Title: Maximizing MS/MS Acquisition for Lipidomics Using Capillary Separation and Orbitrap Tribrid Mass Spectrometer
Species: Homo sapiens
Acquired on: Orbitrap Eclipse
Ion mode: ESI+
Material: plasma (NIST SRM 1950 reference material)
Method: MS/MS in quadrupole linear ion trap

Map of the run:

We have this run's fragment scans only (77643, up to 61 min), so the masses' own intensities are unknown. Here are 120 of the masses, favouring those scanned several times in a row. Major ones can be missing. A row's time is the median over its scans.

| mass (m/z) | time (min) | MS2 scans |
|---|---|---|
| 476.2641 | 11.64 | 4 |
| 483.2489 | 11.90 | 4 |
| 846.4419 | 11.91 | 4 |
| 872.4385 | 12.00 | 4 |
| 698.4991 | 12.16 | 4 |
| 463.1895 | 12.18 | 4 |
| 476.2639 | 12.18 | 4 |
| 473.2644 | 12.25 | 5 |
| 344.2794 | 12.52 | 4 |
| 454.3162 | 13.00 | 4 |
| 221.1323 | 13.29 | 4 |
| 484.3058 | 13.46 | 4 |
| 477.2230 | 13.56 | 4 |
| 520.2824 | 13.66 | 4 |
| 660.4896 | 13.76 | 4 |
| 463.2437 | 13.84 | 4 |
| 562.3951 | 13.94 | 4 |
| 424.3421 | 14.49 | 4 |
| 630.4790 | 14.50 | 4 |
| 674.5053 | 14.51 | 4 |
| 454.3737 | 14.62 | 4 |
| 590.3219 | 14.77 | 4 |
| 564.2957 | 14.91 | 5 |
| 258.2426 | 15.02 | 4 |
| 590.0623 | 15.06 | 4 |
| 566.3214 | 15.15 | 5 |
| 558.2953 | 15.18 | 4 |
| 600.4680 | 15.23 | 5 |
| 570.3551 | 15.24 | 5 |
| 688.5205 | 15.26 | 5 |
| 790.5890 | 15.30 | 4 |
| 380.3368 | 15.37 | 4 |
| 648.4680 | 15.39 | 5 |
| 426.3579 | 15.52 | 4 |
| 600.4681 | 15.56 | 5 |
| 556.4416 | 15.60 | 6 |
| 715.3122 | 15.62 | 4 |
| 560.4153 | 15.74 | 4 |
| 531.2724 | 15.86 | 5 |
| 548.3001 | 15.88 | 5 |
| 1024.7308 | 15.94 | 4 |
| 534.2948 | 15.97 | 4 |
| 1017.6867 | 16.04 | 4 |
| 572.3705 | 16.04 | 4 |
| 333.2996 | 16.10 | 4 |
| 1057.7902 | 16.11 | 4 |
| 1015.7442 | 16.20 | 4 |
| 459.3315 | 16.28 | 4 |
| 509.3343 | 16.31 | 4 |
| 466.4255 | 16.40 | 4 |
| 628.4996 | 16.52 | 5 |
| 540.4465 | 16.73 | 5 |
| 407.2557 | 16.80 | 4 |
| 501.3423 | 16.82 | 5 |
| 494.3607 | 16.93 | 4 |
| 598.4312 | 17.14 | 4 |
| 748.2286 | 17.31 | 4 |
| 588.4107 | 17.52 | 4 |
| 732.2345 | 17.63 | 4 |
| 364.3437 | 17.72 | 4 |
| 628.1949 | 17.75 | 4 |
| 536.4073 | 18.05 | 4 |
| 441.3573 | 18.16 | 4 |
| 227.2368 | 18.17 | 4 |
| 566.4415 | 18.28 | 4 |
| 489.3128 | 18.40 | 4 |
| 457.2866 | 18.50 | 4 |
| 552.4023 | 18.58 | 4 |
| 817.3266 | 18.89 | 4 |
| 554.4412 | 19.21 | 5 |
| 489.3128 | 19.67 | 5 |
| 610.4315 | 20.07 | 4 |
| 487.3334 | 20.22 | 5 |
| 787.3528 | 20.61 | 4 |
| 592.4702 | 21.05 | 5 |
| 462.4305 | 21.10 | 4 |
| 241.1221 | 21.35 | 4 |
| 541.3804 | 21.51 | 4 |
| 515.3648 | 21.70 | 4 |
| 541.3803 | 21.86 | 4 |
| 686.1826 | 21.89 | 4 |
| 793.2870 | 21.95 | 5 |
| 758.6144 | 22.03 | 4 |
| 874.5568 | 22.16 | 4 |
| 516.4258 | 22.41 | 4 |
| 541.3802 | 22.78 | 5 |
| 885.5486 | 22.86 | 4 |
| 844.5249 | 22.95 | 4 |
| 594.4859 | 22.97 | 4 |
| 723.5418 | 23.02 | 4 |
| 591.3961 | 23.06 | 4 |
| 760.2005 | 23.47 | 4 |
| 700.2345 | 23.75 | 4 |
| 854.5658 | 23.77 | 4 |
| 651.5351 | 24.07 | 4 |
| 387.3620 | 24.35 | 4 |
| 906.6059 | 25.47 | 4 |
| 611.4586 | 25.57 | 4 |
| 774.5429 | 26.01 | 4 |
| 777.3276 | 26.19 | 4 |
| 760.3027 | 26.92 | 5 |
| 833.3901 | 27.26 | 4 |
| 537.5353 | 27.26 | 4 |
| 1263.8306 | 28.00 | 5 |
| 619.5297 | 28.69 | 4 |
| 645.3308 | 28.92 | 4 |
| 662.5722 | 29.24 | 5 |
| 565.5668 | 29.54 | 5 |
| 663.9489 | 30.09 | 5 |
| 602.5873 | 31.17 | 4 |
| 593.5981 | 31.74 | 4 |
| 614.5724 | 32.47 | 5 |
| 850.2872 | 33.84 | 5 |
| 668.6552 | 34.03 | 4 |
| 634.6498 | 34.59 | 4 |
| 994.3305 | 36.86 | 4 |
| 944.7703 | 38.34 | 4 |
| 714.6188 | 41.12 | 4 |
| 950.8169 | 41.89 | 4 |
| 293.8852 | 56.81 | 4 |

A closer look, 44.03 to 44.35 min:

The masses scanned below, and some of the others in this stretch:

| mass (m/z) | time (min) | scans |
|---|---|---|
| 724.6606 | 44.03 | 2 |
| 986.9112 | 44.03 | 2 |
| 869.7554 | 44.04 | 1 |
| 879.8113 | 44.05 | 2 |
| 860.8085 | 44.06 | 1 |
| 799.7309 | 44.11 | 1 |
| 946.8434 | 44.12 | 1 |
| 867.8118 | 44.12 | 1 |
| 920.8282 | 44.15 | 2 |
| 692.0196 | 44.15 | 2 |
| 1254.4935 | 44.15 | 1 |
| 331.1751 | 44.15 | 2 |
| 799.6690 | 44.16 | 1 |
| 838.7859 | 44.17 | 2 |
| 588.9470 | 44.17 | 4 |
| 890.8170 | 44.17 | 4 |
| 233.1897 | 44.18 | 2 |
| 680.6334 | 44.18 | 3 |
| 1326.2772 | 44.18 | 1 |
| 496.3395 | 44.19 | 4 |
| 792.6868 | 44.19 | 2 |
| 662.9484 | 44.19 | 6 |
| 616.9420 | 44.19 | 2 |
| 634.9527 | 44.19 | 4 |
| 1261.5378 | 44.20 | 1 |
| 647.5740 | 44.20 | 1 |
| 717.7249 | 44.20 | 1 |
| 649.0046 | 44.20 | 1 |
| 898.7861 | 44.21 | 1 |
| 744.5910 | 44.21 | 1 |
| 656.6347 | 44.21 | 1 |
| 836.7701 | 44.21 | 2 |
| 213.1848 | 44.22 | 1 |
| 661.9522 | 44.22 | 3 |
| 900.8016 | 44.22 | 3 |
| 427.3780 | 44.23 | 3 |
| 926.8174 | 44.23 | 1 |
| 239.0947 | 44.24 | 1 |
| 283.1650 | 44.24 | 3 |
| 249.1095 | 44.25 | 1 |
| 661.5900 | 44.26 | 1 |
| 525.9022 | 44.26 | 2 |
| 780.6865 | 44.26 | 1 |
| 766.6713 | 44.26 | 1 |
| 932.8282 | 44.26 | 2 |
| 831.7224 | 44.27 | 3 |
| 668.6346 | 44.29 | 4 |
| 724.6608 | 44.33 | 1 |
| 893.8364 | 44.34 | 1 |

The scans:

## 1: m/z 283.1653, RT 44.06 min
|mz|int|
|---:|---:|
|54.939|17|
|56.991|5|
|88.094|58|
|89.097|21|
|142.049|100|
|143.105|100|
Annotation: Best ion formula, uncertain: C14H23N2O4+. Much of the strong signal is not assigned to this ion.

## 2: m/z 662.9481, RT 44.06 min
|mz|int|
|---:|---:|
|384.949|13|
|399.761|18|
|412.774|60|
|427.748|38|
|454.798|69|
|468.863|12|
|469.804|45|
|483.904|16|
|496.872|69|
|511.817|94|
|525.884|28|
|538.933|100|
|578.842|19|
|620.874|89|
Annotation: Reads as inorganic or metal-containing ion. Estimated probability 0.65.

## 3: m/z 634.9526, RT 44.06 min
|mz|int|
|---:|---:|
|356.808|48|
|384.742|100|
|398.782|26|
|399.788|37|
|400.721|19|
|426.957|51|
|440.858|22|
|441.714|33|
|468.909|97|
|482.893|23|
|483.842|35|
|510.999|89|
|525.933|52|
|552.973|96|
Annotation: Reads as inorganic or metal-containing ion. Estimated probability 0.65.

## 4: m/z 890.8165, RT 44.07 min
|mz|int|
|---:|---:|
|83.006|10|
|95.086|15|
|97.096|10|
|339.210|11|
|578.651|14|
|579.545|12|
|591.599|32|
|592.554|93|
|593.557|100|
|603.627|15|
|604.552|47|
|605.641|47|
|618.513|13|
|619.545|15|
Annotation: Best ion formula, uncertain: C56H108NO6+.

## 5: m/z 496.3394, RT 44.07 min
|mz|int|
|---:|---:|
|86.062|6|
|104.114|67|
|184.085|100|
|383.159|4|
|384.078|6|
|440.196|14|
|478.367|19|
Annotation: Best ion formula, uncertain: C24H51NO7P+. This scan alone may not settle the call. Estimated probability 0.83.

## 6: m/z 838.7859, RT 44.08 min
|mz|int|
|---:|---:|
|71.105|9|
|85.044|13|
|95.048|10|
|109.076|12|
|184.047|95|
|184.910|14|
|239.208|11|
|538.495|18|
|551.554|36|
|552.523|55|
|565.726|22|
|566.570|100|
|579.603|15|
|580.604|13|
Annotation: Best ion formula, uncertain: C52H104NO6+.

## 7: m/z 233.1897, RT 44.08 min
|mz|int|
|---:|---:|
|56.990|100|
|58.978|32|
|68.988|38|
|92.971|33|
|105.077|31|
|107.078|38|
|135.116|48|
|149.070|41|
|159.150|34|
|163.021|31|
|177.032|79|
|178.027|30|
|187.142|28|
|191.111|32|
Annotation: Formula: undetermined. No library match.

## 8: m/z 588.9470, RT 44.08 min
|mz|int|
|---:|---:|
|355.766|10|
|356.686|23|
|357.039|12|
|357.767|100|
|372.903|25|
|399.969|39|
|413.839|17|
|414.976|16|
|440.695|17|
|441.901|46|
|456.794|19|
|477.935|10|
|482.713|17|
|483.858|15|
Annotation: Reads as inorganic or metal-containing ion. Estimated probability 0.65.

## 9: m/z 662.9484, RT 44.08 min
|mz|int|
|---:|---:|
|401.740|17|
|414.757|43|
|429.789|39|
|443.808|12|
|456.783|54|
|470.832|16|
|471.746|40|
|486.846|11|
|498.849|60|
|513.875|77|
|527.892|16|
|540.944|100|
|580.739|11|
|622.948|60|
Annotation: Reads as inorganic or metal-containing ion. Estimated probability 0.65.

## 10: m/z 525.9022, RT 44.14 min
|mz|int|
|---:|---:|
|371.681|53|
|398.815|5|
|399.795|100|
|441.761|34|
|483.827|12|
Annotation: Reads as inorganic or metal-containing ion. Estimated probability 0.65.

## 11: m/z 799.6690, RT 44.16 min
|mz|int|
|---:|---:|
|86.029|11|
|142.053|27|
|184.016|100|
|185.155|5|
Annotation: Best ion formula, uncertain: C46H92N2O6P+. Estimated probability 0.57.
Peak formulas, by exact mass:
  m/z 184.016 C7H7NO3P+

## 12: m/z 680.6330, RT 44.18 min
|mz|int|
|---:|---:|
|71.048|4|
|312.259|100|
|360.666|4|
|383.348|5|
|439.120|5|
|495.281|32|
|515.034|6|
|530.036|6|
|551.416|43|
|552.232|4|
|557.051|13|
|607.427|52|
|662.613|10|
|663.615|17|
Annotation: Best ion formula, uncertain: C46H82NO2+. This scan alone may not settle the call.

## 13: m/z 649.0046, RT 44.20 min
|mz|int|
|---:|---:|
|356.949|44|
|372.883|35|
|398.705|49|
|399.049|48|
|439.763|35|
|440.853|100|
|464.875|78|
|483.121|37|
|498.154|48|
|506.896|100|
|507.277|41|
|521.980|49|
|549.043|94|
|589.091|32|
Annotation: Reads as inorganic or metal-containing ion. Estimated probability 0.65.

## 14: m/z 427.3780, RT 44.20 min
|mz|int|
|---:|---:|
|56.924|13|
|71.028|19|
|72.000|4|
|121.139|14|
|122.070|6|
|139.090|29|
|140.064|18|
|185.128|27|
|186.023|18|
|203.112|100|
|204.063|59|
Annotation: Composition C26H51O4+; not identified further. This scan alone may not settle the call. Much of the strong signal is not assigned to this ion.

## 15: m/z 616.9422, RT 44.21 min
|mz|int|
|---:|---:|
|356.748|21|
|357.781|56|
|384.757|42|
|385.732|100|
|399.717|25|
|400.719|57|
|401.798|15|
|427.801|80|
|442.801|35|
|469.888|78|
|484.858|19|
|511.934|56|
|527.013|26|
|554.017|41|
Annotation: Reads as inorganic or metal-containing ion. Estimated probability 0.65.

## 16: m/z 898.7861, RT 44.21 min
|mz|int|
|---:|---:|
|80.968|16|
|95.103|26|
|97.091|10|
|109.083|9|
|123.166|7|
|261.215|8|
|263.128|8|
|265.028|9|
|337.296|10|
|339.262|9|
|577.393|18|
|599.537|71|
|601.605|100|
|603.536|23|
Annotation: Composition C57H104NO6+; not identified further.

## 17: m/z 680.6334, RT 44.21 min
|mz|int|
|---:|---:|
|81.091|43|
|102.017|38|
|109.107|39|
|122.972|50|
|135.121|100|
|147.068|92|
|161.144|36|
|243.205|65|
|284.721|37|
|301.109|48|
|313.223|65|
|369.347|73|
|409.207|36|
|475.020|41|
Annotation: Best ion formula, uncertain: C46H82NO2+. Much of the strong signal is not assigned to this ion.

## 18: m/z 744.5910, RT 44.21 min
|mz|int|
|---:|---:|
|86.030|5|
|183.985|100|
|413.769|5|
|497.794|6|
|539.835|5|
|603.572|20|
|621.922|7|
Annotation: Best ion formula, uncertain: C42H83NO7P+. Much of the strong signal is not assigned to this ion.

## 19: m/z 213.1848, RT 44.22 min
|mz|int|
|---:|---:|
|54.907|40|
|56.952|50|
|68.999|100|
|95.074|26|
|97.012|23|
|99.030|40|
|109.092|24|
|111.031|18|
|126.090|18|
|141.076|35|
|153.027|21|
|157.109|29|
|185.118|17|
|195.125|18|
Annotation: Best ion formula, uncertain: C13H25O2+. Much of the strong signal is not assigned to this ion.

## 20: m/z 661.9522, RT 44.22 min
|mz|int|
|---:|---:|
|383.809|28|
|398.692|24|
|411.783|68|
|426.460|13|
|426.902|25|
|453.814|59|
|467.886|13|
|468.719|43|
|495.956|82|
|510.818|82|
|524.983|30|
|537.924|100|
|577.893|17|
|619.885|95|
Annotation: Reads as inorganic or metal-containing ion. Estimated probability 0.65.

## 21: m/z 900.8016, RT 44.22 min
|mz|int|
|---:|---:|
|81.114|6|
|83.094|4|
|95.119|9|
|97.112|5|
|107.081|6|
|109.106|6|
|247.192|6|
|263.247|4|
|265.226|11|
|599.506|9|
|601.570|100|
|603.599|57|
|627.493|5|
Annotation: Best ion formula, uncertain: C57H106NO6+. Much of the strong signal is not assigned to this ion.

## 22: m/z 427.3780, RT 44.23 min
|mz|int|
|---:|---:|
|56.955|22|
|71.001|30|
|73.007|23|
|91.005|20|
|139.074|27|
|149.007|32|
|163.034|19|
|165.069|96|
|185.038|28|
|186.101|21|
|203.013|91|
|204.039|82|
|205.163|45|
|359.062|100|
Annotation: Best ion formula, uncertain: C26H51O4+. Much of the strong signal is not assigned to this ion.

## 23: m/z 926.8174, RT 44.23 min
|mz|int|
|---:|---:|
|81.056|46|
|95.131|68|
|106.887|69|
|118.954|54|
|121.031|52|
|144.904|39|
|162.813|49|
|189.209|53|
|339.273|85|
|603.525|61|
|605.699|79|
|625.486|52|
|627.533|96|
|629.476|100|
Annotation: Composition C59H108NO6+; not identified further. Much of the strong signal is not assigned to this ion.

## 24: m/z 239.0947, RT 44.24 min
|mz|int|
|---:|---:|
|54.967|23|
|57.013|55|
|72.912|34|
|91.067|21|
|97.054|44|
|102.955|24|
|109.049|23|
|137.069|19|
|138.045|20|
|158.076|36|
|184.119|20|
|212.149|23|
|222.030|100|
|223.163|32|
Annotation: Formula: undetermined. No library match.

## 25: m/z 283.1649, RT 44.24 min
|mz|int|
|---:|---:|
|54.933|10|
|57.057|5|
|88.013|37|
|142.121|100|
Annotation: Best ion formula, uncertain: C14H23N2O4+. This scan alone may not settle the call. Much of the strong signal is not assigned to this ion.

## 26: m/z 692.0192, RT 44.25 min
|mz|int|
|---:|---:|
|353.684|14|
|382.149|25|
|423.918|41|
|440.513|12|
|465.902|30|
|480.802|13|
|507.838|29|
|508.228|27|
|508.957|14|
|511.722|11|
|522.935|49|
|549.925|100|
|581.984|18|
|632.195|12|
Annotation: Reads as inorganic or metal-containing ion. Estimated probability 0.65.

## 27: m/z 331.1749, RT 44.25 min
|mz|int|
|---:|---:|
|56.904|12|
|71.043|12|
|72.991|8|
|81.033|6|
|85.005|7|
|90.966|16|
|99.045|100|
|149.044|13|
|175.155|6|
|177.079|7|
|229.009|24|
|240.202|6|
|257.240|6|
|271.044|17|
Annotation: Formula: undetermined. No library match.

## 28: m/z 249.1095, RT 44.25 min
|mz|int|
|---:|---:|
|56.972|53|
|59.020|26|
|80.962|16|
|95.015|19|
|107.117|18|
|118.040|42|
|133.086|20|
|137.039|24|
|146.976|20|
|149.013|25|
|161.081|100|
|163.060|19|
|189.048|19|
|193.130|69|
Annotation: Best ion formula, uncertain: C12H18NaO4+. This ion alone may not settle the call. Much of the strong signal is not assigned to this ion.

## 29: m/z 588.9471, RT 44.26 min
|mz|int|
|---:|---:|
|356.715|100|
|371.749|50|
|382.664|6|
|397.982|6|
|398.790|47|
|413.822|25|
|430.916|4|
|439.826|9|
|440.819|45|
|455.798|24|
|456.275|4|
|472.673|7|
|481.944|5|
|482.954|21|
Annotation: Reads as inorganic or metal-containing ion. Estimated probability 0.65.

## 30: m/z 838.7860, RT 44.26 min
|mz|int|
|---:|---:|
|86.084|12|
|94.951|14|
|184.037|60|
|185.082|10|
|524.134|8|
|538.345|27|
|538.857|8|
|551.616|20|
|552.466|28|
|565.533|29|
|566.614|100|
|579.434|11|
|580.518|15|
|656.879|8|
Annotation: Best ion formula, uncertain: C52H104NO6+. Much of the strong signal is not assigned to this ion.

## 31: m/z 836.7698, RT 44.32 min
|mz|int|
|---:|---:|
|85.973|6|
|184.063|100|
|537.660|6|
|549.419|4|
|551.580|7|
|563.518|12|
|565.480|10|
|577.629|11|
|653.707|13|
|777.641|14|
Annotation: Best ion formula, uncertain: C52H102NO6+. This scan alone may not settle the call. Much of the strong signal is not assigned to this ion.

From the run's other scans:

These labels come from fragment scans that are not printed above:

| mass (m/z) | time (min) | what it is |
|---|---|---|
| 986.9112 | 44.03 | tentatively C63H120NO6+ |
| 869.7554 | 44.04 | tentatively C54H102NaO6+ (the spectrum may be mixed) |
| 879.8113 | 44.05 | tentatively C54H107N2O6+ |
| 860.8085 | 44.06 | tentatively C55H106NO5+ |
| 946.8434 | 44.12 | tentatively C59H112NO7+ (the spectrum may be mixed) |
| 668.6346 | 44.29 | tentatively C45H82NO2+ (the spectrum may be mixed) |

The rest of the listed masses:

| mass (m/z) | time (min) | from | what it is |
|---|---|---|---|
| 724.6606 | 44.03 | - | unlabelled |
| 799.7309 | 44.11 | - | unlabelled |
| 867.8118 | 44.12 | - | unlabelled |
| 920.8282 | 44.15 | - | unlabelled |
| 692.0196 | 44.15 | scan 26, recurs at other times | probably an inorganic or metal-containing ion (perhaps background, or a peak's tail) |
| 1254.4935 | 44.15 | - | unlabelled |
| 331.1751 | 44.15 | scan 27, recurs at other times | unlabelled (perhaps background, or a peak's tail) |
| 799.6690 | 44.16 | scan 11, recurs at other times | tentatively C46H92N2O6P+ (perhaps background, or a peak's tail) |
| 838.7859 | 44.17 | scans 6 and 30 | tentatively C52H104NO6+ |
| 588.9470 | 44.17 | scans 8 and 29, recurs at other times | probably an inorganic or metal-containing ion (perhaps background, or a peak's tail) |
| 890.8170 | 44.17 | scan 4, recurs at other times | tentatively C56H108NO6+ (perhaps background, or a peak's tail) |
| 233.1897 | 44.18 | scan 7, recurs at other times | unlabelled (perhaps background, or a peak's tail) |
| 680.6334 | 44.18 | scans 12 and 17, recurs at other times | tentatively C46H82NO2+ (perhaps background, or a peak's tail) |
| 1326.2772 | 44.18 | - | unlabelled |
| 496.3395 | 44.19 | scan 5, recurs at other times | tentatively C24H51NO7P+ (perhaps background, or a peak's tail) |
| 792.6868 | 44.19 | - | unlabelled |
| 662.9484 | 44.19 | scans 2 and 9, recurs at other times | probably an inorganic or metal-containing ion (perhaps background, or a peak's tail) |
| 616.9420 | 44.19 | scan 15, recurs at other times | probably an inorganic or metal-containing ion (perhaps background, or a peak's tail) |
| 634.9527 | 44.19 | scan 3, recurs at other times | probably an inorganic or metal-containing ion (perhaps background, or a peak's tail) |
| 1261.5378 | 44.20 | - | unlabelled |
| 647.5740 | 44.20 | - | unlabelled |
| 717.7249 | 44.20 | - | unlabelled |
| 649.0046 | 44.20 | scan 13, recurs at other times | probably an inorganic or metal-containing ion (perhaps background, or a peak's tail) |
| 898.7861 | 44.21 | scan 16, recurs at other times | probably C57H104NO6+ (perhaps background, or a peak's tail) |
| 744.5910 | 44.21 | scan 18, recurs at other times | tentatively C42H83NO7P+ (the spectrum may be mixed) (perhaps background, or a peak's tail) |
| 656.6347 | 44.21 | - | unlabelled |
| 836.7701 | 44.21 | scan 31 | tentatively C52H102NO6+ (the spectrum may be mixed) |
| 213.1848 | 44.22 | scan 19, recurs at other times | tentatively C13H25O2+ (the spectrum may be mixed) (perhaps background, or a peak's tail) |
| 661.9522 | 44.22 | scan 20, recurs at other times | probably an inorganic or metal-containing ion (perhaps background, or a peak's tail) |
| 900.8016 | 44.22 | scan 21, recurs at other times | tentatively C57H106NO6+ (the spectrum may be mixed) (perhaps background, or a peak's tail) |
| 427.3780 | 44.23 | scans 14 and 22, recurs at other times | probably C26H51O4+ (the spectrum may be mixed) (perhaps background, or a peak's tail) |
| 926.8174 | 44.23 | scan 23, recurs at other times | probably C59H108NO6+ (the spectrum may be mixed) (perhaps background, or a peak's tail) |
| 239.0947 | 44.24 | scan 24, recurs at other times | unlabelled (perhaps background, or a peak's tail) |
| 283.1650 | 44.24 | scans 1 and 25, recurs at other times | tentatively C14H23N2O4+ (the spectrum may be mixed) (perhaps background, or a peak's tail) |
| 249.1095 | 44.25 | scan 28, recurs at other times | tentatively C12H18NaO4+ (the spectrum may be mixed) (perhaps background, or a peak's tail) |
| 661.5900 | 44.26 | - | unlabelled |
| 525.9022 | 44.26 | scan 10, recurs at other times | probably an inorganic or metal-containing ion (perhaps background, or a peak's tail) |
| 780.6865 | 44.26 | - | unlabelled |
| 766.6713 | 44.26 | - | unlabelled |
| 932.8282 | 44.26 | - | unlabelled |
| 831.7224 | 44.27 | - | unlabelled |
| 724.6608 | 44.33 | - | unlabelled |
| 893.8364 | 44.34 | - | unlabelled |